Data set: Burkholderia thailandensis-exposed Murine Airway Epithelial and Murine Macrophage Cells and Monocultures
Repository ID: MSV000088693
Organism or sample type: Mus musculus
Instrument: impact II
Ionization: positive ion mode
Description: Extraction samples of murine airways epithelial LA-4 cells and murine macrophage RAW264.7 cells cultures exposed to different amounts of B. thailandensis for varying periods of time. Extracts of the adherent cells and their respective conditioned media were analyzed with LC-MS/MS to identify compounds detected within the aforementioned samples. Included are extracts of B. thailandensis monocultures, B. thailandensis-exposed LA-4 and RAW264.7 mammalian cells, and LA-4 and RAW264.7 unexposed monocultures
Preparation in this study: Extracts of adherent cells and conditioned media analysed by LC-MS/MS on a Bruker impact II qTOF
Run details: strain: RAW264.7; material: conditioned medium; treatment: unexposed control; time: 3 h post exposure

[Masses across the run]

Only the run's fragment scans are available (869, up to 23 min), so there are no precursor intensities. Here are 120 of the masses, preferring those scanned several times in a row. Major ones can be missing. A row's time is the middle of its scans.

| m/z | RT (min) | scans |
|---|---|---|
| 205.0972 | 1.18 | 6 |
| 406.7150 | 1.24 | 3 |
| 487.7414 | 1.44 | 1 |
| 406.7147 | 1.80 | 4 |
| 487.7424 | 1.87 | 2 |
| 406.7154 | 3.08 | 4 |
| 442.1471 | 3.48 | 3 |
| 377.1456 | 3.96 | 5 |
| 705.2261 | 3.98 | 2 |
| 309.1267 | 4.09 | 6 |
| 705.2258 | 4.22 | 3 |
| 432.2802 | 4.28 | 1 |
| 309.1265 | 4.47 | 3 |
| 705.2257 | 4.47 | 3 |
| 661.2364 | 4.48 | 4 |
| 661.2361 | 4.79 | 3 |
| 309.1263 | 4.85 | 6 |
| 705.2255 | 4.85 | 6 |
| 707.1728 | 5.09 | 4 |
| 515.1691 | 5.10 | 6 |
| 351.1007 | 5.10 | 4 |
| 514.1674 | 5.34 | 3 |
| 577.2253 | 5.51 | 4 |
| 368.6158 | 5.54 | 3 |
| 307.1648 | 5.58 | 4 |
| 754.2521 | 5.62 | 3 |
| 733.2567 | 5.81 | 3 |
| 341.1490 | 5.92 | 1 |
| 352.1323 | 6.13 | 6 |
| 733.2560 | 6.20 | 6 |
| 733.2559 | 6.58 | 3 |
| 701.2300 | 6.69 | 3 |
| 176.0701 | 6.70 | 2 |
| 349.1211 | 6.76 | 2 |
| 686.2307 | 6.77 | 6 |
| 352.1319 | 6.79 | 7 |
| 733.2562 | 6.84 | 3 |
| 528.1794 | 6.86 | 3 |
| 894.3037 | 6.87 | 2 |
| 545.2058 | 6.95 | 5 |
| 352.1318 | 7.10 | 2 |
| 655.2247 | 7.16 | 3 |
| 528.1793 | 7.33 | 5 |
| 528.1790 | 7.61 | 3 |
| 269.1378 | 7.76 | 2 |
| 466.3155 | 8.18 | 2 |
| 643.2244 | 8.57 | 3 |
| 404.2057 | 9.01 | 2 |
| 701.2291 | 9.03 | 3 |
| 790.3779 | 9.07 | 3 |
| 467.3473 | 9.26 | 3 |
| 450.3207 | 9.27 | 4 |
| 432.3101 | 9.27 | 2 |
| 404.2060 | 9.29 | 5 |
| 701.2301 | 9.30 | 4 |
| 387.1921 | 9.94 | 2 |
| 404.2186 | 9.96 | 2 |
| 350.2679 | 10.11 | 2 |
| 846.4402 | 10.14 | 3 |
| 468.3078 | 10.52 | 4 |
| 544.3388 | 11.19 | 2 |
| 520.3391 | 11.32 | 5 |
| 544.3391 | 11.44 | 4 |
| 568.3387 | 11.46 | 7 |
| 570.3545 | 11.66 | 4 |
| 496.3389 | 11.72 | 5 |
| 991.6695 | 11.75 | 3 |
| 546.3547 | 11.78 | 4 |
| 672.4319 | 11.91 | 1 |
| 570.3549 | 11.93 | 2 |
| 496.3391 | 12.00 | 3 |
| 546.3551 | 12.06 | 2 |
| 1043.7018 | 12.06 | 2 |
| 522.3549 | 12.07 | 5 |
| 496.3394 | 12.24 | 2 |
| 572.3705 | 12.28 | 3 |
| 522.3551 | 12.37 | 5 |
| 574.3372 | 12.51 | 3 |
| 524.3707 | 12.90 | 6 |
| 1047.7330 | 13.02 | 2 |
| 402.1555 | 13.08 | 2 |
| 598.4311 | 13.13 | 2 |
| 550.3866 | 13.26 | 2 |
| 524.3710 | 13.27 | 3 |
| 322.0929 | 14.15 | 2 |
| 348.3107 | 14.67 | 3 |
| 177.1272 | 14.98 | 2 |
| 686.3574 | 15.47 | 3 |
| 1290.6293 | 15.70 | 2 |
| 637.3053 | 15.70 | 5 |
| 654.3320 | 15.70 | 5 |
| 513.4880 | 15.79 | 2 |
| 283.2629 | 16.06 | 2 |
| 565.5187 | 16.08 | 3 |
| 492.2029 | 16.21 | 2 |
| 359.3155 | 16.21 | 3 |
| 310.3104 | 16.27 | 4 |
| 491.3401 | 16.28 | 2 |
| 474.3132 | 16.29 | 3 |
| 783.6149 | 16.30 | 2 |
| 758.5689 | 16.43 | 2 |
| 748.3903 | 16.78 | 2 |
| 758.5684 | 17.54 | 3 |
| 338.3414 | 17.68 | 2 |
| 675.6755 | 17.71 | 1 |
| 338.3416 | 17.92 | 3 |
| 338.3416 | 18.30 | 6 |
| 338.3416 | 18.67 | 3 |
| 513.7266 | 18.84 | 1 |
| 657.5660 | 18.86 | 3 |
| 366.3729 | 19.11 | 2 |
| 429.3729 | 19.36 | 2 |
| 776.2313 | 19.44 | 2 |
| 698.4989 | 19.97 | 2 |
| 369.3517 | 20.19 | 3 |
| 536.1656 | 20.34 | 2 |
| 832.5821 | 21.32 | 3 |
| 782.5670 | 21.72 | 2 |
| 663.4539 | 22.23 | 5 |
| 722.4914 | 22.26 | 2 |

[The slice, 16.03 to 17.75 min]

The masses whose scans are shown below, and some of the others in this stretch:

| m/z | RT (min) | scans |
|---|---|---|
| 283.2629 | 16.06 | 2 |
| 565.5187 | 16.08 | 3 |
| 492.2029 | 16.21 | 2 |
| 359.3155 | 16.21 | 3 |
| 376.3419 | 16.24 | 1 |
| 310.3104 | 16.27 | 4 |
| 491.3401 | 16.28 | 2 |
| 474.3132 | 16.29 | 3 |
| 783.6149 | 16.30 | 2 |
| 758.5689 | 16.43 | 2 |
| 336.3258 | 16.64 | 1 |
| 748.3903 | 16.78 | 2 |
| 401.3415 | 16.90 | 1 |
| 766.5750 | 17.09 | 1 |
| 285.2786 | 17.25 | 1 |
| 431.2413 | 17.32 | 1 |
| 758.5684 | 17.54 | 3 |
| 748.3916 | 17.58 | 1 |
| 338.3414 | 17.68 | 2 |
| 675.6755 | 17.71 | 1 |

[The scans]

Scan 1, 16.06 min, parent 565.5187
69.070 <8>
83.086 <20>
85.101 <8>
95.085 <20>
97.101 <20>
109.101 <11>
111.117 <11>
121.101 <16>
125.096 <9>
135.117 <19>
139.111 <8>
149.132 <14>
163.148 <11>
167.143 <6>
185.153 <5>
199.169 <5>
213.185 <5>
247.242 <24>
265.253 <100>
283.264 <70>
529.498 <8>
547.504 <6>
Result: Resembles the [M+H]+ spectrum of DG 36:2 (m/z 621.5453); the precursor differs by -C3H4O. Likely C36H68O4, observed as [M+H]+. The formula is firmer than the structure.
Annotated peaks: 69.070 = C5H9+ | 83.086 = C6H11+ | 85.101 = C6H13+ | 95.085 = C7H11+ | 97.101 = C7H13+ | 109.101 = C8H13+ | 111.117 = C8H15+ | 121.101 = C9H13+ | 125.096 = C8H13O+ | 135.117 = C10H15+ | 139.111 = C9H15O+ | 149.132 = C11H17+ | 163.148 = C12H19+ | 167.143 = C11H19O+ | 199.169 = C12H23O2+ | 213.185 = C13H25O2+ | 247.242 = C18H31+ | 265.253 = C18H33O+ | 283.264 = C18H35O2+ | 529.498 = C36H65O2+ loss of 2 H2O

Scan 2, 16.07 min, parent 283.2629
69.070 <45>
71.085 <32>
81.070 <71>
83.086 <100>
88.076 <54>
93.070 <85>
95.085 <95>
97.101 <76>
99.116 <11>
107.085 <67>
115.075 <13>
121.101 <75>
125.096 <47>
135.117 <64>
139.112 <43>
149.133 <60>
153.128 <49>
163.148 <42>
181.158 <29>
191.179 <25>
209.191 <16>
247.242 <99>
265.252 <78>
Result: Likely formula C18H34O2 ([M+H]+, ion C18H35O2+). Estimated probability 0.82.
Annotated peaks: 69.070 = C5H9+ | 71.085 = C5H11+ | 81.070 = C6H9+ | 83.086 = C6H11+ | 93.070 = C7H9+ | 95.085 = C7H11+ | 97.101 = C7H13+ | 99.116 = C7H15+ | 107.085 = C8H11+ | 115.075 = C6H11O2+ | 121.101 = C9H13+ | 125.096 = C8H13O+ | 135.117 = C10H15+ | 139.112 = C9H15O+ | 149.133 = C11H17+ | 153.128 = C10H17O+ | 181.158 = C12H21O+ | 247.242 = C18H31+ loss of 2 H2O | 265.252 = C18H33O+ loss of H2O

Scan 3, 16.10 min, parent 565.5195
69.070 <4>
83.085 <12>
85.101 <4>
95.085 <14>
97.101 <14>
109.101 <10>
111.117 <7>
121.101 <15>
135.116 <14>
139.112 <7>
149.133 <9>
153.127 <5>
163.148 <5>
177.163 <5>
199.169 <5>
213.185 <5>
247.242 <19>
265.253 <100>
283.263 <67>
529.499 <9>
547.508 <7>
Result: Elutes with scan 2, and together they fit one molecule, C18H34O2, as [M+H]+ there and [2M+H]+ here. That would make the ion C36H69O4+.
Annotated peaks: 69.070 = C5H9+ | 83.085 = C6H11+ | 85.101 = C6H13+ | 95.085 = C7H11+ | 97.101 = C7H13+ | 109.101 = C8H13+ | 111.117 = C8H15+ | 121.101 = C9H13+ | 135.116 = C10H15+ | 139.112 = C9H15O+ | 149.133 = C11H17+ | 153.127 = C10H17O+ | 163.148 = C12H19+ | 177.163 = C13H21+ | 199.169 = C12H23O2+ | 213.185 = C13H25O2+ | 247.242 = C18H31+ | 265.253 = C18H33O+ | 283.263 = C18H35O2+ | 529.499 = C36H65O2+ loss of 2 H2O | 547.508 = C36H67O3+ loss of H2O

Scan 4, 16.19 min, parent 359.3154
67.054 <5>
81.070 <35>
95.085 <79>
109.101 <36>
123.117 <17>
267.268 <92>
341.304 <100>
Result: The ion is C21H43O4+. Estimated probability 1.00. Likely class: Glycerolipids.
Annotated peaks: 67.054 = C5H7+ | 81.070 = C6H9+ | 95.085 = C7H11+ | 109.101 = C8H13+ | 123.117 = C9H15+ | 267.268 = C18H35O+ loss of C3H8O3 | 341.304 = C21H41O3+ loss of H2O

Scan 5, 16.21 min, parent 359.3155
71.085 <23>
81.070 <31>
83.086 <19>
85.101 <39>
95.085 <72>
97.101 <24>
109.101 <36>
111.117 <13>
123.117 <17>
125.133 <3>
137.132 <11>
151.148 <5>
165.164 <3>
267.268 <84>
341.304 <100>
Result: Level 3: C21H42O4 | [M+H]+ | MG 18:0 or isomer. Class: monoacylglycerol.
Annotated peaks: 71.085 = C5H11+ | 81.070 = C6H9+ | 83.086 = C6H11+ | 85.101 = C6H13+ | 95.085 = C7H11+ | 97.101 = C7H13+ | 109.101 = C8H13+ | 111.117 = C8H15+ | 123.117 = C9H15+ | 125.133 = C9H17+ | 137.132 = C10H17+ | 151.148 = C11H19+ | 165.164 = C12H21+ | 267.268 = C18H35O+ loss of C3H8O3 | 341.304 = C21H41O3+ loss of H2O

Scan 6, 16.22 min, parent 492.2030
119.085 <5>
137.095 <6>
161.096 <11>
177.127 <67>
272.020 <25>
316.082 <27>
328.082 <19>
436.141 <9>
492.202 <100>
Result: Tentative composition C29H34NO2S2+. Estimated probability 0.59.
Annotated peaks: 119.085 = C9H11+ | 137.095 = C9H13O+ | 161.096 = C11H13O+ | 177.127 = C12H17O+ | 272.020 = C14H10NOS2+ | 316.082 = C17H18NOS2+ | 328.082 = C18H18NOS2+ | 436.141 = C25H26NO2S2+ loss of C4H8 | 492.202 = C29H34NO2S2+ (precursor)

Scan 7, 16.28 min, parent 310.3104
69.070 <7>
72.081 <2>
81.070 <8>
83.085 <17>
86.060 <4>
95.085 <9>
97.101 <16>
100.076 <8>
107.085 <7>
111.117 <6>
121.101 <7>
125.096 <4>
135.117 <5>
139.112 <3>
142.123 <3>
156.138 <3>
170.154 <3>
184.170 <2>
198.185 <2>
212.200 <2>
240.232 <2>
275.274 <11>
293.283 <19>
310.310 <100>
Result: Likely formula C20H39NO ([M+H]+, ion C20H40NO+). Estimated probability 0.81.
Annotated peaks: 69.070 = C5H9+ | 72.081 = C4H10N+ | 81.070 = C6H9+ | 83.085 = C6H11+ | 86.060 = C4H8NO+ | 95.085 = C7H11+ | 97.101 = C7H13+ | 100.076 = C5H10NO+ | 107.085 = C8H11+ | 111.117 = C8H15+ | 121.101 = C9H13+ | 125.096 = C8H13O+ | 135.117 = C10H15+ | 139.112 = C9H15O+ | 142.123 = C8H16NO+ | 156.138 = C9H18NO+ | 170.154 = C10H20NO+ | 184.170 = C11H22NO+ | 198.185 = C12H24NO+ | 212.200 = C13H26NO+ loss of C7H14 | 240.232 = C15H30NO+ loss of C5H10 | 275.274 = C20H35+ loss of H2O + NH3 | 293.283 = C20H37O+ loss of NH3 | 310.310 = C20H40NO+ (precursor)

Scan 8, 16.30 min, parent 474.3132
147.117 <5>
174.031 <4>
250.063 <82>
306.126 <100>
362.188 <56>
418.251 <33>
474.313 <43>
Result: Tentative composition C28H45NO3P+. Estimated probability 0.72. Likely class: Benzene and substituted derivatives.
Annotated peaks: 147.117 = C11H15+ | 250.063 = C12H13NO3P+ | 306.126 = C16H21NO3P+ | 362.188 = C20H29NO3P+ | 418.251 = C24H37NO3P+ loss of C4H8 | 474.313 = C28H45NO3P+ (precursor)
Chance of each structure for C28H44NO3P [M+H]+: CC(C)(C)c1ccc(OP(N)(=O)Oc2ccc(C(C)(C)C)cc2C(C)(C)C)c(C(C)(C)C)c1 (in silico): 0.18 | other: 0.82

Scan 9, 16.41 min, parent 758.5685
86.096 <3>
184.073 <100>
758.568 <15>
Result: Lipid PC 34:2 (C42H80NO8P, [M+H]+); chains and positions are not fixed. A better scan would help confirm this. Estimated probability 0.92.
Annotated peaks: 184.073 = C5H15NO4P+ | 758.568 = C42H81NO8P+ (precursor)

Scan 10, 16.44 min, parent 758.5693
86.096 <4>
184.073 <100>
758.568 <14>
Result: Lipid PC 34:2 (C42H80NO8P, [M+H]+); chains and positions are not fixed. A better scan would help confirm this. Estimated probability 0.92.
Annotated peaks: 184.073 = C5H15NO4P+ | 758.568 = C42H81NO8P+ (precursor)

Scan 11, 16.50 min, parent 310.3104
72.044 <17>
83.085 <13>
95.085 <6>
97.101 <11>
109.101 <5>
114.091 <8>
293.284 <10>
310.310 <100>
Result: Likely formula C20H39NO ([M+H]+, ion C20H40NO+). Estimated probability 0.84.
Annotated peaks: 72.044 = C3H6NO+ | 83.085 = C6H11+ | 95.085 = C7H11+ | 97.101 = C7H13+ | 109.101 = C8H13+ | 114.091 = C6H12NO+ | 293.284 = C20H37O+ loss of NH3 | 310.310 = C20H40NO+ (precursor)
Chance of each structure for C20H39NO [M+H]+: N-[(Z)-octadec-9-enyl]acetamide, CCCCCCCCC=CCCCCCCCCNC(C)=O: 0.12 | other: 0.88

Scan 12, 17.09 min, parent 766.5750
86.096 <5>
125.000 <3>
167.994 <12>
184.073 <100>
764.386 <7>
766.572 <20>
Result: Level 3: PC O-36:5 | C44H80NO7P | [M+H]+.
Annotated peaks: 86.096 = C5H12N+ | 184.073 = C5H15NO4P+ | 766.572 = C44H81NO7P+ (precursor)

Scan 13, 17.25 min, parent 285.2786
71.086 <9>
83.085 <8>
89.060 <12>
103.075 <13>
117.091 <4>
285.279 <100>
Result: [M+H]+ of C18H36O2; a weak lead is stearic acid, CCCCCCCCCCCCCCCCCC(=O)O or something close to it. Estimated probability 0.64. Likely class: Fatty Acyls.
Annotated peaks: 71.086 = C5H11+ | 83.085 = C6H11+ | 103.075 = C5H11O2+ | 117.091 = C6H13O2+ | 285.279 = C18H37O2+ (precursor)
Chance of each structure for C18H36O2 [M+H]+: stearic acid, CCCCCCCCCCCCCCCCCC(=O)O: 0.34 | ethyl hexadecanoate, CCCCCCCCCCCCCCCC(=O)OCC: 0.10 | other: 0.56

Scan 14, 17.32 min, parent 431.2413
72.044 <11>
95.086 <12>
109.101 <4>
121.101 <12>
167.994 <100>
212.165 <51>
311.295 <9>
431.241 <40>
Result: Small ions: 121.101 C9H13+, 95.086 C7H11+, 72.044 C3H6NO+.

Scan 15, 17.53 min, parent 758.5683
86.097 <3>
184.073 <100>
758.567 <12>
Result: Likely the lipid PC 34:2 (C42H80NO8P, [M+H]+). Estimated probability 0.88.
Annotated peaks: 184.073 = C5H15NO4P+ | 758.567 = C42H81NO8P+ (precursor)

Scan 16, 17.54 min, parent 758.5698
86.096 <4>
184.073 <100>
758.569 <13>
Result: Likely the lipid PC 34:2 (C42H80NO8P, [M+H]+). Estimated probability 0.88.
Annotated peaks: 86.096 = C5H12N+ | 184.073 = C5H15NO4P+ | 758.569 = C42H81NO8P+ (precursor)

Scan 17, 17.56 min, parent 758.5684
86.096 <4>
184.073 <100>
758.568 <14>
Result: Likely the lipid PC 34:2 (C42H80NO8P, [M+H]+). A better scan would help confirm this. Estimated probability 0.82.
Annotated peaks: 184.073 = C5H15NO4P+ | 758.568 = C42H81NO8P+ (precursor)

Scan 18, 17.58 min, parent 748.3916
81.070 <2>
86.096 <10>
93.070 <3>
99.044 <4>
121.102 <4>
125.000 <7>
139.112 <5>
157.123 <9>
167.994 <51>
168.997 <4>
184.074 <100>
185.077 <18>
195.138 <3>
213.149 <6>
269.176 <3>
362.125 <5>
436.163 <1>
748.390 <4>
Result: Small ions: 157.123 C9H17O2+, 86.096 C5H12N+.

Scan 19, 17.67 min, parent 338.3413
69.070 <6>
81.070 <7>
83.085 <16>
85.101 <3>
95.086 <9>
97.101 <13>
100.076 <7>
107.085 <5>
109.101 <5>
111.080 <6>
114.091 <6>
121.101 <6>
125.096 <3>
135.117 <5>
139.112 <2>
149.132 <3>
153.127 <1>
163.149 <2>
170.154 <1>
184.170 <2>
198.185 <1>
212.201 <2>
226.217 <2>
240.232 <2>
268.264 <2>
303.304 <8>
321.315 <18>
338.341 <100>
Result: Level 3: C22H43NO | [M+H]+ | FA 22:1 amide or isomer. Compound class: fatty acid amide.
Annotated peaks: 69.070 = C5H9+ | 81.070 = C6H9+ | 83.085 = C6H11+ | 85.101 = C6H13+ | 95.086 = C7H11+ | 97.101 = C7H13+ | 100.076 = C5H10NO+ | 107.085 = C8H11+ | 109.101 = C8H13+ | 111.080 = C7H11O+ | 114.091 = C6H12NO+ | 121.101 = C9H13+ | 125.096 = C8H13O+ | 135.117 = C10H15+ | 139.112 = C9H15O+ | 149.132 = C11H17+ | 153.127 = C10H17O+ | 163.149 = C12H19+ | 170.154 = C10H20NO+ | 198.185 = C12H24NO+ | 212.201 = C13H26NO+ | 226.217 = C14H28NO+ | 303.304 = C22H39+ loss of H2O + NH3 | 321.315 = C22H41O+ loss of NH3 | 338.341 = C22H44NO+ (precursor)

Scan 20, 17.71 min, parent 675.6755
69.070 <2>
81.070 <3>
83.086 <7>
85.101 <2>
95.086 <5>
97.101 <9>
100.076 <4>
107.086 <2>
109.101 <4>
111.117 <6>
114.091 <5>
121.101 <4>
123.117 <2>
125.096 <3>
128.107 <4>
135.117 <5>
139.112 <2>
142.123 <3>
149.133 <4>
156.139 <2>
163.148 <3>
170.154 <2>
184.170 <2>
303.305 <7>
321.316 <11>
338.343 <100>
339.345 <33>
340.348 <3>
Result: Appears at about the same time as scan 19, and together they fit one molecule, C22H43NO, as [M+H]+ there and [2M+H]+ here. So this ion is probably C44H87N2O2+.

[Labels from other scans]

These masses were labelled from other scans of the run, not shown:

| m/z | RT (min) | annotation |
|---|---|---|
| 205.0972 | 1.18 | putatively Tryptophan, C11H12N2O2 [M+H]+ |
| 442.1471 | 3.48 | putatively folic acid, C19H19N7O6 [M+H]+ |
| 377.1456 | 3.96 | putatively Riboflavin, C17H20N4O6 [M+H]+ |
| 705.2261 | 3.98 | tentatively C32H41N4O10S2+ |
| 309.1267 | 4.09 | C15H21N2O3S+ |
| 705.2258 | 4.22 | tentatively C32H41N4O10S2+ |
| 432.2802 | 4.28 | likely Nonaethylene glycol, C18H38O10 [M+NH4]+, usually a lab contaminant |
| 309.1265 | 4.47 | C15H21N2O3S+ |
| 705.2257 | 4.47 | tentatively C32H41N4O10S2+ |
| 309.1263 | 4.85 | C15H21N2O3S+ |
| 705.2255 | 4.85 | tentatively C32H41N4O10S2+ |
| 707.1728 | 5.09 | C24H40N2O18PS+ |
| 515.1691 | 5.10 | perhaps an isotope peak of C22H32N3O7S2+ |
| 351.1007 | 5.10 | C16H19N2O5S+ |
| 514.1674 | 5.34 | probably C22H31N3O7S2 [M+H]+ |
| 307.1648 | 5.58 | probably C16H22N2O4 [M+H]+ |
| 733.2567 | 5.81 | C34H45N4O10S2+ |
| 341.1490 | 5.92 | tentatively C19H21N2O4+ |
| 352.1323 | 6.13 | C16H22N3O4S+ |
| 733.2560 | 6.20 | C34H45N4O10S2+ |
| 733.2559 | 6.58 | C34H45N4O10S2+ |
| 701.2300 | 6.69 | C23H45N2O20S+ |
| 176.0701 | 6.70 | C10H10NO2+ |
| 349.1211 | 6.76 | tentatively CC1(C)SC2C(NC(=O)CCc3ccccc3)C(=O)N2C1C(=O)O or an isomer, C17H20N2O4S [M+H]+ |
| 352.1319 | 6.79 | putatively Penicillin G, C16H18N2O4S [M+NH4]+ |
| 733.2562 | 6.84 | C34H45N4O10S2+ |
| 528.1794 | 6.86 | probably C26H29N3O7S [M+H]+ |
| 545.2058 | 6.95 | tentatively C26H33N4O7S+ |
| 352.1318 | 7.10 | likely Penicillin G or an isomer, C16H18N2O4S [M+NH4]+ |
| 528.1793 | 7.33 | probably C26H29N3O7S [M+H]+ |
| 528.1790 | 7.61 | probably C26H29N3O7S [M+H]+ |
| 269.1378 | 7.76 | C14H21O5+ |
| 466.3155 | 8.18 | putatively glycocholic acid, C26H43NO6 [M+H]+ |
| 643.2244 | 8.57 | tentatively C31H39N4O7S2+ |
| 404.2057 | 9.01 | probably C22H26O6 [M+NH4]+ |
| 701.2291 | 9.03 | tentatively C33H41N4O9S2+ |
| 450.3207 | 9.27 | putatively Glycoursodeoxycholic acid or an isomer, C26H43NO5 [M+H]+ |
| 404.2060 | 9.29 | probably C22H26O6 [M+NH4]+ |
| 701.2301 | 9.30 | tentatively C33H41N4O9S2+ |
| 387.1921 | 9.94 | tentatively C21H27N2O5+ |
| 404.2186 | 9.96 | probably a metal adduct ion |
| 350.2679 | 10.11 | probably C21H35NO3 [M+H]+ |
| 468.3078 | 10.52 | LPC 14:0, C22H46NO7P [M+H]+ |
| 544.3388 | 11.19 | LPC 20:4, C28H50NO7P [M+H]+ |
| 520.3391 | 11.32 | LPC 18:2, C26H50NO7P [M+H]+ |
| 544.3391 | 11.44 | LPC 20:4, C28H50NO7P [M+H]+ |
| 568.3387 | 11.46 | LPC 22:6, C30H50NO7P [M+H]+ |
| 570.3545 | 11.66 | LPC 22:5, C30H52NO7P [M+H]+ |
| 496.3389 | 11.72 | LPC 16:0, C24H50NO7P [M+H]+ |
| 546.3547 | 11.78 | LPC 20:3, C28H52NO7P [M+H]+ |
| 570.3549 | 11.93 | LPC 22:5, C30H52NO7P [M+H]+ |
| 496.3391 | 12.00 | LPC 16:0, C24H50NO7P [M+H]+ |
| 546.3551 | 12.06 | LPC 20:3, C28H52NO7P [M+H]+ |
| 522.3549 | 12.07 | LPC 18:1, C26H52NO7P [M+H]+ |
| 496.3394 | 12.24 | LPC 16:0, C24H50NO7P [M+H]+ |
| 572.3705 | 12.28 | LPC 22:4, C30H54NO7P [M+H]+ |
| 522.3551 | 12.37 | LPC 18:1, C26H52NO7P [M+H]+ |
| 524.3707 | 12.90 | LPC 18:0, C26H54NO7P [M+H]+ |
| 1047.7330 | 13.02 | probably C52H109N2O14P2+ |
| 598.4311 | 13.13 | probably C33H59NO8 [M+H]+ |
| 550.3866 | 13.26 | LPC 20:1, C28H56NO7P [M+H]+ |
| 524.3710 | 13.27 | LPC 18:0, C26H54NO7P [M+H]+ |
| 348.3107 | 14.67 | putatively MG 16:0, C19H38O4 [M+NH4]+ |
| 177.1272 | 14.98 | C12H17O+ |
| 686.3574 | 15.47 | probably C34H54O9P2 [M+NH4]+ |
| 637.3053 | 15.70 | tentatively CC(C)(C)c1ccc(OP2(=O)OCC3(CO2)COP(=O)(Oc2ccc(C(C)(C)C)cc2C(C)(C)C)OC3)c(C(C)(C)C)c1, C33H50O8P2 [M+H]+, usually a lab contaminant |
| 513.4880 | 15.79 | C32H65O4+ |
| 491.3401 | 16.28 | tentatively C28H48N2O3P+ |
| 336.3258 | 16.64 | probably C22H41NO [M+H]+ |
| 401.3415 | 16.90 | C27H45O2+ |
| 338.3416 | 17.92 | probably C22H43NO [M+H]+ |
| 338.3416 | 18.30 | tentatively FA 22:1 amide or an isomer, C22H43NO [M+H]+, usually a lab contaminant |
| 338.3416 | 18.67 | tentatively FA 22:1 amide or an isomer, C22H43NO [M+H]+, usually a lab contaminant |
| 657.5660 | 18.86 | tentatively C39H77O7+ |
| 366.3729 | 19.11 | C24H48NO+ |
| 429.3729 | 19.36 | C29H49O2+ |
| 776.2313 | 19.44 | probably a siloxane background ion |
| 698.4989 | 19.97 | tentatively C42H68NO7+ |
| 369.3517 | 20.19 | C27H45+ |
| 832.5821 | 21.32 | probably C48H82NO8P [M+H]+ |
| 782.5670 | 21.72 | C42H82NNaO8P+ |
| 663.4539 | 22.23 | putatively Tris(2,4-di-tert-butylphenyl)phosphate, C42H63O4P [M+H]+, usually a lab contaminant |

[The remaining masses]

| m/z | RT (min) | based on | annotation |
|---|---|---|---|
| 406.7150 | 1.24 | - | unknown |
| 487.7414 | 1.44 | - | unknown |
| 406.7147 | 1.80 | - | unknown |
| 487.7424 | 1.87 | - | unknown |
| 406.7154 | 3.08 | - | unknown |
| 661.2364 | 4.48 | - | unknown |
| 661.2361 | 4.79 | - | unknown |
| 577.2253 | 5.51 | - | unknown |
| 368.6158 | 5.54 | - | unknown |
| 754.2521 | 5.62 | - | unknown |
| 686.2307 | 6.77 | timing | probably [2M+NH4]+ of the molecule that gives 352.1319 (putatively Penicillin G) |
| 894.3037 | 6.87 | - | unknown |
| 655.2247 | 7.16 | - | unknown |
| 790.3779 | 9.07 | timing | probably [2M+NH4]+ of the molecule that gives 404.2057 (C22H26O6) |
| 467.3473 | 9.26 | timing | probably [M+NH4]+ of the molecule that gives 450.3207 (putatively Glycoursodeoxycholic acid or an isomer) |
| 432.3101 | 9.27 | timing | probably [M+H-H2O]+ of the molecule that gives 450.3207 (putatively Glycoursodeoxycholic acid or an isomer) |
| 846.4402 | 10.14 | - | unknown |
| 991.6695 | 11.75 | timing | probably [2M+H]+ of the molecule that gives 496.3389 (LPC 16:0) |
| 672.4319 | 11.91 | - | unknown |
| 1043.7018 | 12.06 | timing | probably [2M+H]+ of the molecule that gives 522.3549 (LPC 18:1) |
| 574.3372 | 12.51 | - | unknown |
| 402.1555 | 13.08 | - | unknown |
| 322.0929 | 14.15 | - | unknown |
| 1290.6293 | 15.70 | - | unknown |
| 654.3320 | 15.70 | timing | probably [M+NH4]+ of the molecule that gives 637.3053 (C33H50O8P2), usually a lab contaminant |
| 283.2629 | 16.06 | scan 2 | probably C18H34O2 [M+H]+ |
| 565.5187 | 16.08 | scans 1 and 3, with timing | probably [2M+H]+ of the molecule that gives 283.2629 (C18H34O2) |
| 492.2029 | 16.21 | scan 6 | tentatively C29H34NO2S2+ |
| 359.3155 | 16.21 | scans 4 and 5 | tentatively MG 18:0 or an isomer, C21H42O4 [M+H]+ |
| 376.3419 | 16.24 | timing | probably [M+NH4]+ of the molecule that gives 359.3155 (tentatively MG 18:0 or an isomer) |
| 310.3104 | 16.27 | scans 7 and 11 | probably C20H39NO [M+H]+ |
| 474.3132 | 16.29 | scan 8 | tentatively C28H45NO3P+ |
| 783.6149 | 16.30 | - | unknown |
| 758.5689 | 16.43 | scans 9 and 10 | likely PC 34:2, C42H80NO8P [M+H]+ |
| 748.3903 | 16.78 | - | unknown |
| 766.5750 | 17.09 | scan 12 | PC O-36:5, C44H80NO7P [M+H]+ |
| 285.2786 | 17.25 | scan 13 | tentatively stearic acid or an isomer, C18H36O2 [M+H]+ |
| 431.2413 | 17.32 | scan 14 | unknown |
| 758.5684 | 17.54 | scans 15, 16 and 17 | likely PC 34:2, C42H80NO8P [M+H]+ |
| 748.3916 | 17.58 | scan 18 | unknown |
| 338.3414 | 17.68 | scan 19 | tentatively FA 22:1 amide or an isomer, C22H43NO [M+H]+, usually a lab contaminant |
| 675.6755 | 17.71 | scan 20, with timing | probably [2M+H]+ of the molecule that gives 338.3414 (tentatively FA 22:1 amide or an isomer), usually a lab contaminant |
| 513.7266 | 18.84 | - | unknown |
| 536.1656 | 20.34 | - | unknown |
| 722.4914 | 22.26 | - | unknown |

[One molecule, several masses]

- At 6.79 min, 2 masses probably come from one molecule, putatively Penicillin G (C16H18N2O4S): 352.1319 [M+NH4]+ and 686.2307 [2M+NH4]+.
- At 9.01 min, 2 masses probably come from one molecule, C22H26O6: 404.2057 [M+NH4]+ and 790.3779 [2M+NH4]+.
- At 9.27 min, 3 masses probably come from one molecule, putatively Glycoursodeoxycholic acid or an isomer (C26H43NO5): 450.3207 [M+H]+, 467.3473 [M+NH4]+ and 432.3101 [M+H-H2O]+.
- At 11.72 min, 2 masses probably come from one molecule, LPC 16:0 (C24H50NO7P): 496.3389 [M+H]+ and 991.6695 [2M+H]+.
- At 12.07 min, 2 masses probably come from one molecule, LPC 18:1 (C26H52NO7P): 522.3549 [M+H]+ and 1043.7018 [2M+H]+.
- At 15.70 min, 2 masses probably come from one molecule, tentatively CC(C)(C)c1ccc(OP2(=O)OCC3(CO2)COP(=O)(Oc2ccc(C(C)(C)C)cc2C(C)(C)C)OC3)c(C(C)(C)C)c1 (C33H50O8P2), usually a lab contaminant: 637.3053 [M+H]+ and 654.3320 [M+NH4]+.
- At 16.06 min, 2 masses probably come from one molecule, C18H34O2: 283.2629 [M+H]+ and 565.5187 [2M+H]+.
- At 16.21 min, 2 masses probably come from one molecule, tentatively MG 18:0 or an isomer (C21H42O4): 359.3155 [M+H]+ and 376.3419 [M+NH4]+.
- At 17.68 min, 2 masses probably come from one molecule, tentatively FA 22:1 amide or an isomer (C22H43NO), usually a lab contaminant: 338.3414 [M+H]+ and 675.6755 [2M+H]+.